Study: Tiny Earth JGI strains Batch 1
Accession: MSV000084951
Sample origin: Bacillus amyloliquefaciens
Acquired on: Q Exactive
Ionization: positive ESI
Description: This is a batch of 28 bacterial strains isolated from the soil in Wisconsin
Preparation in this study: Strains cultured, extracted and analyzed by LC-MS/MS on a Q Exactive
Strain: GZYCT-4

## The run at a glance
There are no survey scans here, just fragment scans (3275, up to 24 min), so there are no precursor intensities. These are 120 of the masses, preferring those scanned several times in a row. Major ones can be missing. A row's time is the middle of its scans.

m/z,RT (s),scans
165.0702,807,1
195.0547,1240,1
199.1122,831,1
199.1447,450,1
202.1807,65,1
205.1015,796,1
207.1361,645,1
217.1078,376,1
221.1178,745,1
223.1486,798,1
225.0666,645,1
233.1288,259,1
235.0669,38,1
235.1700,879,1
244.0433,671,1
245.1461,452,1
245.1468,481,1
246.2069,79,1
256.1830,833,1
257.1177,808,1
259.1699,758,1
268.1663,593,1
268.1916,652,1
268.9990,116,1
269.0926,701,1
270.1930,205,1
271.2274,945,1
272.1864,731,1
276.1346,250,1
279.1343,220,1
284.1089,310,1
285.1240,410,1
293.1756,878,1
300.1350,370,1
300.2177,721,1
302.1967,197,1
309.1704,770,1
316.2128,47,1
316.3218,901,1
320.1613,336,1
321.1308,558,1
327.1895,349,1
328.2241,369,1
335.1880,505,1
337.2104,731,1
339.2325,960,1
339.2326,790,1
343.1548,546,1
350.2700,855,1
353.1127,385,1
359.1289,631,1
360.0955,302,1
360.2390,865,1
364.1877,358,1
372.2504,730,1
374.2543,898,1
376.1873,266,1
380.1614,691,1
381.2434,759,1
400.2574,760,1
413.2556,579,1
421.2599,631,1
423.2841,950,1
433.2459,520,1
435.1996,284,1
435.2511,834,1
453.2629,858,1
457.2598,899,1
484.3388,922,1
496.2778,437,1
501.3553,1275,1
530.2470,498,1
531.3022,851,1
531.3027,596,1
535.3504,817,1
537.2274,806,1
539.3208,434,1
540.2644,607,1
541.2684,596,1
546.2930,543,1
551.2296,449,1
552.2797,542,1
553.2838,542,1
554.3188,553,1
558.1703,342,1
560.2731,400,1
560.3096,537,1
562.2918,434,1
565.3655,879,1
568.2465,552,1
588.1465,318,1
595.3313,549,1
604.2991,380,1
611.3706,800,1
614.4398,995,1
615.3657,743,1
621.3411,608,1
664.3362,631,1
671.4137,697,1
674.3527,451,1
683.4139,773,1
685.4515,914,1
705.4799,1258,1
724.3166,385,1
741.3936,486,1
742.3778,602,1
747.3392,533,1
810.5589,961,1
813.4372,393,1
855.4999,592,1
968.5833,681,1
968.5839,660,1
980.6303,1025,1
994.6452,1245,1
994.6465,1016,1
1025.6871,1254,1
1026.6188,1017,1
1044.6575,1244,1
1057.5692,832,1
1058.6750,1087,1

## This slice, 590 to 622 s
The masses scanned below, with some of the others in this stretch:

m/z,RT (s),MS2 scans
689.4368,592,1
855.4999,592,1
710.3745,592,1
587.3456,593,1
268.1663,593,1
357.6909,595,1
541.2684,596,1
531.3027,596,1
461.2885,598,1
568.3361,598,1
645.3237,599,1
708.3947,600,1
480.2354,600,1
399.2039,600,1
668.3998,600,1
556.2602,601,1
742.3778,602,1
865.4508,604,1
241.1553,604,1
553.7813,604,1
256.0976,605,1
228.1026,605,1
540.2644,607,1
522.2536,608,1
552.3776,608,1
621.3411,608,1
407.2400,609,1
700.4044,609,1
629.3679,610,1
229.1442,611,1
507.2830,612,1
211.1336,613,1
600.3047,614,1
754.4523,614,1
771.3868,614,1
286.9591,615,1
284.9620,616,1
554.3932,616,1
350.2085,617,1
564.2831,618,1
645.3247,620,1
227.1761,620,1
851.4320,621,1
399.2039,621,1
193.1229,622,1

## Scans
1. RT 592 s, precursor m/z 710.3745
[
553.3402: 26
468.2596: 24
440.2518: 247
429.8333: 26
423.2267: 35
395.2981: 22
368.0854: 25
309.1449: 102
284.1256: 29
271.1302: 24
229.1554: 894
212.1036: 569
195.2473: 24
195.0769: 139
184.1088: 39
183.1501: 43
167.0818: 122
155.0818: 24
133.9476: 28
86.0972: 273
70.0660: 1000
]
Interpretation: C32H52N7O11+; most likely C32H51N7O11 as [M+H]+. No structure assigned. Class: Peptidomimetics.
Peaks:
70.0660 = C4H8N+
86.0972 = C5H12N+
167.0818 = C8H11N2O2+
183.1501 = C10H19N2O+
195.0769 = C9H11N2O3+
212.1036 = C9H14N3O3+
229.1554 = C11H21N2O3+
309.1449 = C15H21N2O5+

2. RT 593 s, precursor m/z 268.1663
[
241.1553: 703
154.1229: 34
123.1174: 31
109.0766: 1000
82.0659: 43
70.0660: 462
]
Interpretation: C13H22N3O3+; most likely C13H21N3O3 as [M+H]+. No structure assigned. Class: Carboxylic acids and derivatives.
Structure candidates for C13H21N3O3 [M+H]+, most likely first:
13% CC(C)CC(NC(=O)C1CCCN1CC#N)C(=O)O (in silico)
87% something else
Peaks:
70.0660 = C4H8N+
82.0659 = C5H8N+
109.0766 = C6H9N2+
241.1553 = C12H21N2O3+

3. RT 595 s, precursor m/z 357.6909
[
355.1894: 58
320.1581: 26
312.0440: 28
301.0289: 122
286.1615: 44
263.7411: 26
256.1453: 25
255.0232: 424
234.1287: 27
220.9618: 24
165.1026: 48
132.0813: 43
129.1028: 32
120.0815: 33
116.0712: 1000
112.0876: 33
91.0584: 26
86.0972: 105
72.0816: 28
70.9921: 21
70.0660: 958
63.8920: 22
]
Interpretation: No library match. Formula: undetermined. Fragments with one fitting formula: 116.0712 C5H10NO2+, 86.0972 C5H12N+.

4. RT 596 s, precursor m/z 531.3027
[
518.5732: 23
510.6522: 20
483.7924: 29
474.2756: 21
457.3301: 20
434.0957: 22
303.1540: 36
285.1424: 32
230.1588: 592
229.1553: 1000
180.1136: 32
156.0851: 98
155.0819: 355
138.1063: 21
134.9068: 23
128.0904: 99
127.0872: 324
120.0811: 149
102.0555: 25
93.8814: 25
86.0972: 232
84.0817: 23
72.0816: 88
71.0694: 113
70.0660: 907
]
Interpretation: C27H40N5O6+; most likely C27H39N5O6 as [M+H]+. No structure assigned. Class: Polypeptides. The selected precursor is its M+1 isotope peak.

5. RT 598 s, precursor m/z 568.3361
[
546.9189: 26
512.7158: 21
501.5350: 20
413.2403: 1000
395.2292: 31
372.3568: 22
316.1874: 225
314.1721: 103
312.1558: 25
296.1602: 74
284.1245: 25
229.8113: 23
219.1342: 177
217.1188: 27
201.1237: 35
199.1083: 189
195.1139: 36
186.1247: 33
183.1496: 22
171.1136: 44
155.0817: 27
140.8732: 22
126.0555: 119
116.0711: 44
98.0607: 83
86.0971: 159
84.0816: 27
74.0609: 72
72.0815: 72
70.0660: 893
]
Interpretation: Tentative composition C27H46N5O8+.
Peaks:
70.0660 = C4H8N+
72.0815 = C4H10N+
74.0609 = C3H8NO+
86.0971 = C5H12N+
98.0607 = C5H8NO+
116.0711 = C5H10NO2+
126.0555 = C6H8NO2+
171.1136 = C8H15N2O2+
199.1083 = C9H15N2O3+
219.1342 = C9H19N2O4+
314.1721 = C14H24N3O5+
316.1874 = C14H26N3O5+
413.2403 = C19H33N4O6+

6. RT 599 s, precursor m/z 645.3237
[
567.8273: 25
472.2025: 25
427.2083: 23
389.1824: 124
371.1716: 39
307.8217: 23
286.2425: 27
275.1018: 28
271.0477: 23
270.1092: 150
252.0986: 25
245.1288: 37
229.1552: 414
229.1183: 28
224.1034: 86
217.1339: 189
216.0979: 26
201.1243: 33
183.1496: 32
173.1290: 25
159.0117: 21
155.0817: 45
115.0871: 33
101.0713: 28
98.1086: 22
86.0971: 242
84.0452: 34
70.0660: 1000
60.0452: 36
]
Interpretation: C31H45N6O9+; most likely C31H44N6O9 as [M+H]+. No structure assigned. Class: Polypeptides.
Peaks:
70.0660 = C4H8N+
86.0971 = C5H12N+
155.0817 = C7H11N2O2+
217.1339 = C13H17N2O+
224.1034 = C10H14N3O3+
229.1552 = C11H21N2O3+
270.1092 = C11H16N3O5+

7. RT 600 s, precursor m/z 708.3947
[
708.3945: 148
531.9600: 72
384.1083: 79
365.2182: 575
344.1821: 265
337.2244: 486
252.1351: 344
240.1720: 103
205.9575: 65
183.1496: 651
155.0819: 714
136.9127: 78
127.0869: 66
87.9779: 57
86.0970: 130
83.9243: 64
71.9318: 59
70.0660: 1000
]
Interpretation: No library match. Formula: undetermined. Fragments with one fitting formula: 155.0819 C7H11N2O2+, 127.0869 C6H11N2O+, 86.0970 C5H12N+.

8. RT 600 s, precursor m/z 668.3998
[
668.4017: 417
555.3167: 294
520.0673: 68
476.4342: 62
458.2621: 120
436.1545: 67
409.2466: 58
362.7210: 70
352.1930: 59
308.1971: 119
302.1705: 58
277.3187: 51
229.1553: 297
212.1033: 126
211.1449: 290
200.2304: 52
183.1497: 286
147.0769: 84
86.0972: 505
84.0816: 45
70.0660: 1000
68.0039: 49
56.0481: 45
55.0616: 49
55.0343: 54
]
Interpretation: Tentatively CCC(C)C(N)C(=O)N1CCCC1C(=O)N1CCCC1C(=O)NC(CC(C)C)C(=O)NC(C(=O)NC(CCC(N)=O)C(=O)O)C(C)O or a related isomer (C31H53N7O9, [M+H]+). Class: Polypeptides.
Structure candidates for C31H53N7O9 [M+H]+, most likely first:
18% CCC(C)C(N)C(=O)N1CCCC1C(=O)N1CCCC1C(=O)NC(CC(C)C)C(=O)NC(C(=O)NC(CCC(N)=O)C(=O)O)C(C)O
82% something else
Peaks:
70.0660 = C4H8N+
84.0816 = C5H10N+
86.0972 = C5H12N+
147.0769 = C5H11N2O3+
183.1497 = C10H19N2O+
211.1449 = C11H19N2O2+
212.1033 = C9H14N3O3+
229.1553 = C11H21N2O3+
352.1930 = C22H26NO3+
409.2466 = C20H33N4O5+
458.2621 = C20H36N5O7+
476.4342 = C28H54N5O+
555.3167 = C25H43N6O8+
668.4017 = precursor

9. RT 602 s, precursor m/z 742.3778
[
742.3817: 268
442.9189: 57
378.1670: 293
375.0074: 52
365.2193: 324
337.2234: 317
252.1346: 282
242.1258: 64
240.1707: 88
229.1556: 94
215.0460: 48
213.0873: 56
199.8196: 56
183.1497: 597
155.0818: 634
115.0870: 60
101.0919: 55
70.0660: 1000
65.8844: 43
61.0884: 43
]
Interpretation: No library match. Formula: undetermined. Fragments with one fitting formula: 155.0818 C7H11N2O2+, 115.0870 C5H11N2O+.

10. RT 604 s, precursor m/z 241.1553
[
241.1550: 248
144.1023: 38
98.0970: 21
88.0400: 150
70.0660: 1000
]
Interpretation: C12H21N2O3+; most likely C12H20N2O3 as [M+H]+. No structure assigned. Class: Carboxylic acids and derivatives.
Peaks:
70.0660 = C4H8N+
88.0400 = C3H6NO2+
241.1550 = precursor

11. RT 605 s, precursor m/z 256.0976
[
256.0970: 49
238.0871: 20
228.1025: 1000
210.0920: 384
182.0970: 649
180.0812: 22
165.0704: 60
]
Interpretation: C15H14NO3+; most likely C15H13NO3 as [M+H]+. No structure assigned.
Structure candidates for C15H13NO3 [M+H]+, most likely first:
31% O=Cc1ccc2n1C(Cc1ccccc1)C(=O)OC2
69% something else
Peaks:
165.0704 = C13H9+
182.0970 = C13H12N+
210.0920 = C14H12NO+
228.1025 = C14H14NO2+
256.0970 = precursor

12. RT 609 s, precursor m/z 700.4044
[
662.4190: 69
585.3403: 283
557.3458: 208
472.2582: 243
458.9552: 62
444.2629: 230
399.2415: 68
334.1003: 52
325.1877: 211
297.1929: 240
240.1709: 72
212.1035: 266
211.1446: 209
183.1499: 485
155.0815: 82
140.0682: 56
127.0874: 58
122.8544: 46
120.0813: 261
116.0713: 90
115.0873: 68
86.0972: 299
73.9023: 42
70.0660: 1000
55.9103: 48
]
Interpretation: C35H54N7O8+; most likely C35H53N7O8 as [M+H]+. No structure assigned. Class: Polypeptides.
Peaks:
70.0660 = C4H8N+
86.0972 = C5H12N+
115.0873 = C5H11N2O+
116.0713 = C5H10NO2+
120.0813 = C8H10N+
127.0874 = C6H11N2O+
155.0815 = C7H11N2O2+
183.1499 = C10H19N2O+
211.1446 = C11H19N2O2+
212.1035 = C9H14N3O3+
240.1709 = C12H22N3O2+
334.1003 = C10H16N5O8+
399.2415 = C22H31N4O3+
444.2629 = C23H34N5O4+
472.2582 = C24H34N5O5+
557.3458 = C29H45N6O5+
585.3403 = C30H45N6O6+

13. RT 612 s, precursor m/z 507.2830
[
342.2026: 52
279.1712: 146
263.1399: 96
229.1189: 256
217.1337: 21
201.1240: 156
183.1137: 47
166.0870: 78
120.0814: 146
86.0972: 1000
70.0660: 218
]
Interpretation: C25H39N4O7+; most likely C25H38N4O7 as [M+H]+. No structure assigned. Class: Polypeptides.
Peaks:
70.0660 = C4H8N+
86.0972 = C5H12N+
120.0814 = C8H10N+
166.0870 = C9H12NO2+
183.1137 = C9H15N2O2+
201.1240 = C9H17N2O3+
229.1189 = C10H17N2O4+
263.1399 = C14H19N2O3+
279.1712 = C15H23N2O3+
342.2026 = C16H28N3O5+

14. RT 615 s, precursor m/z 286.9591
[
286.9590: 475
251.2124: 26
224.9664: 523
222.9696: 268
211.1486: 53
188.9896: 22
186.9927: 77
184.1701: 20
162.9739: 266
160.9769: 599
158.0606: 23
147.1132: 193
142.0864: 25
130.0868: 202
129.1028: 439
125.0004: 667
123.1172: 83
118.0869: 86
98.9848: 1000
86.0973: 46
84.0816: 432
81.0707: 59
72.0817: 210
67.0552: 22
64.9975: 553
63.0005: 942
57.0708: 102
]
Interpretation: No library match. Formula: undetermined. Fragments with one fitting formula: 84.0816 C5H10N+. Commonly read as 84.0816 (lysine or pipecolate immonium), though other structures fit.

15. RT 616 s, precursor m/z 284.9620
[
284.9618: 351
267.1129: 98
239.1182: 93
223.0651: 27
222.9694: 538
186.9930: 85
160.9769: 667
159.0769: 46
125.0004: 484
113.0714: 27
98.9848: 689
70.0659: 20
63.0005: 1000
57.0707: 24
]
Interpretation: Level 2: Tris(2-chloroethyl) phosphate | C6H12Cl3O4P | [M+H]+ | O=P(OCCCl)(OCCCl)OCCCl Stereochemistry is not determined. (Organic phosphoric acids and derivatives)

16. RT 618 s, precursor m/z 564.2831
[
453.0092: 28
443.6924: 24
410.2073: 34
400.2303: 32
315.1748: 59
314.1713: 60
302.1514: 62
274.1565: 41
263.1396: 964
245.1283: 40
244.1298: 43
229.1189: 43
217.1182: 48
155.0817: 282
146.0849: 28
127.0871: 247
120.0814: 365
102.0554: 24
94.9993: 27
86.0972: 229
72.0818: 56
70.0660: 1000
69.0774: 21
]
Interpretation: C30H38N5O6+; most likely C30H37N5O6 as [M+H]+. No structure assigned. Class: Polypeptides.
Structure candidates for C30H37N5O6 [M+H]+, most likely first:
22% NCC(=O)N1CCCC1C(=O)NC(Cc1ccccc1)C(=O)N1CCCC1C(=O)NC(Cc1ccccc1)C(=O)O (in silico)
78% something else
Peaks:
70.0660 = C4H8N+
72.0818 = C4H10N+
86.0972 = C5H12N+
120.0814 = C8H10N+
127.0871 = C6H11N2O+
155.0817 = C7H11N2O2+
217.1182 = C9H17N2O4+
229.1189 = C10H17N2O4+
244.1298 = C10H18N3O4+
263.1396 = C14H19N2O3+
274.1565 = C15H20N3O2+
302.1514 = C16H20N3O3+
314.1713 = C14H24N3O5+
315.1748 = C23H23O+

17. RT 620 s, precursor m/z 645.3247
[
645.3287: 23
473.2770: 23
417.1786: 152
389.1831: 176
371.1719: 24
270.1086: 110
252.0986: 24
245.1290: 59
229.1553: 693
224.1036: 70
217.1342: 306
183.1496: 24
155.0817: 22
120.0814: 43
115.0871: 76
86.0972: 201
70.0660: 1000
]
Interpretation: C31H45N6O9+; most likely C31H44N6O9 as [M+H]+. No structure assigned. Class: Polypeptides.
Peaks:
70.0660 = C4H8N+
86.0972 = C5H12N+
115.0871 = C5H11N2O+
120.0814 = C8H10N+
217.1342 = C13H17N2O+
224.1036 = C10H14N3O3+
229.1553 = C11H21N2O3+
245.1290 = C14H17N2O2+
270.1086 = C11H16N3O5+
417.1786 = C20H25N4O6+
645.3287 = precursor

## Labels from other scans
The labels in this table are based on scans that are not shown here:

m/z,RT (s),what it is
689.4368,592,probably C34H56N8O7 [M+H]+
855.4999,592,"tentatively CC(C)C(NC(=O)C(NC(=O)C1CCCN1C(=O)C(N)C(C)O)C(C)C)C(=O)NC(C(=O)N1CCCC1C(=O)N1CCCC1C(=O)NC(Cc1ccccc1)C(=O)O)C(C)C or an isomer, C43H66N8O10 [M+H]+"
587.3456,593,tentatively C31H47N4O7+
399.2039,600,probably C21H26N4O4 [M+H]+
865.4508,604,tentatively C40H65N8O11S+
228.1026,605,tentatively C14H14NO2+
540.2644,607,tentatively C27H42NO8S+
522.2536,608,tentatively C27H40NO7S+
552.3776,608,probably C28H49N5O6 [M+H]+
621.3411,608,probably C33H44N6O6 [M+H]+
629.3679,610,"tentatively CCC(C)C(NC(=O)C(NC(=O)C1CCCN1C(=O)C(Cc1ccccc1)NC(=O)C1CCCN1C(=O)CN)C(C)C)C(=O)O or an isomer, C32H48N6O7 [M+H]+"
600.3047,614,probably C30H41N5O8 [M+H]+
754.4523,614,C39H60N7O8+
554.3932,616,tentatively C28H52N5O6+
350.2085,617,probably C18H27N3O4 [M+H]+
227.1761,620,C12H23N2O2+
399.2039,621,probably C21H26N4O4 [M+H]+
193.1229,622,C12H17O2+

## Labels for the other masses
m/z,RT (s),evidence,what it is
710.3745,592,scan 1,probably C32H51N7O11 [M+H]+
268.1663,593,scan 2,probably C13H21N3O3 [M+H]+
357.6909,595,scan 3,unlabelled
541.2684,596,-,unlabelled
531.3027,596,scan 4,perhaps an isotope peak of C27H40N5O6+
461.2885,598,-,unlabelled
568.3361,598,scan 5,tentatively C27H46N5O8+
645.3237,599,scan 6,probably C31H44N6O9 [M+H]+
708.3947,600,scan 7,unlabelled
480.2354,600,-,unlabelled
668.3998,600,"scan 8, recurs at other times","tentatively CCC(C)C(N)C(=O)N1CCCC1C(=O)N1CCCC1C(=O)NC(CC(C)C)C(=O)NC(C(=O)NC(CCC(N)=O)C(=O)O)C(C)O or an isomer, C31H53N7O9 [M+H]+ (perhaps background, or a peak's tail)"
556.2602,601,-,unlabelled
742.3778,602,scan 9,unlabelled
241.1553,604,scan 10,probably C12H20N2O3 [M+H]+
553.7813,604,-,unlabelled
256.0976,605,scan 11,probably C15H13NO3 [M+H]+
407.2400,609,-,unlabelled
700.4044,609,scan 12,probably C35H53N7O8 [M+H]+
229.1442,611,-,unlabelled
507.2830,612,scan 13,probably C25H38N4O7 [M+H]+
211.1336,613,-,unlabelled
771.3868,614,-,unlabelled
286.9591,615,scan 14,unlabelled
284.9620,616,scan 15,"putatively Tris(2-chloroethyl) phosphate, C6H12Cl3O4P [M+H]+, usually a lab contaminant"
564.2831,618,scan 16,probably C30H37N5O6 [M+H]+
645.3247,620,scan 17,probably C31H44N6O9 [M+H]+
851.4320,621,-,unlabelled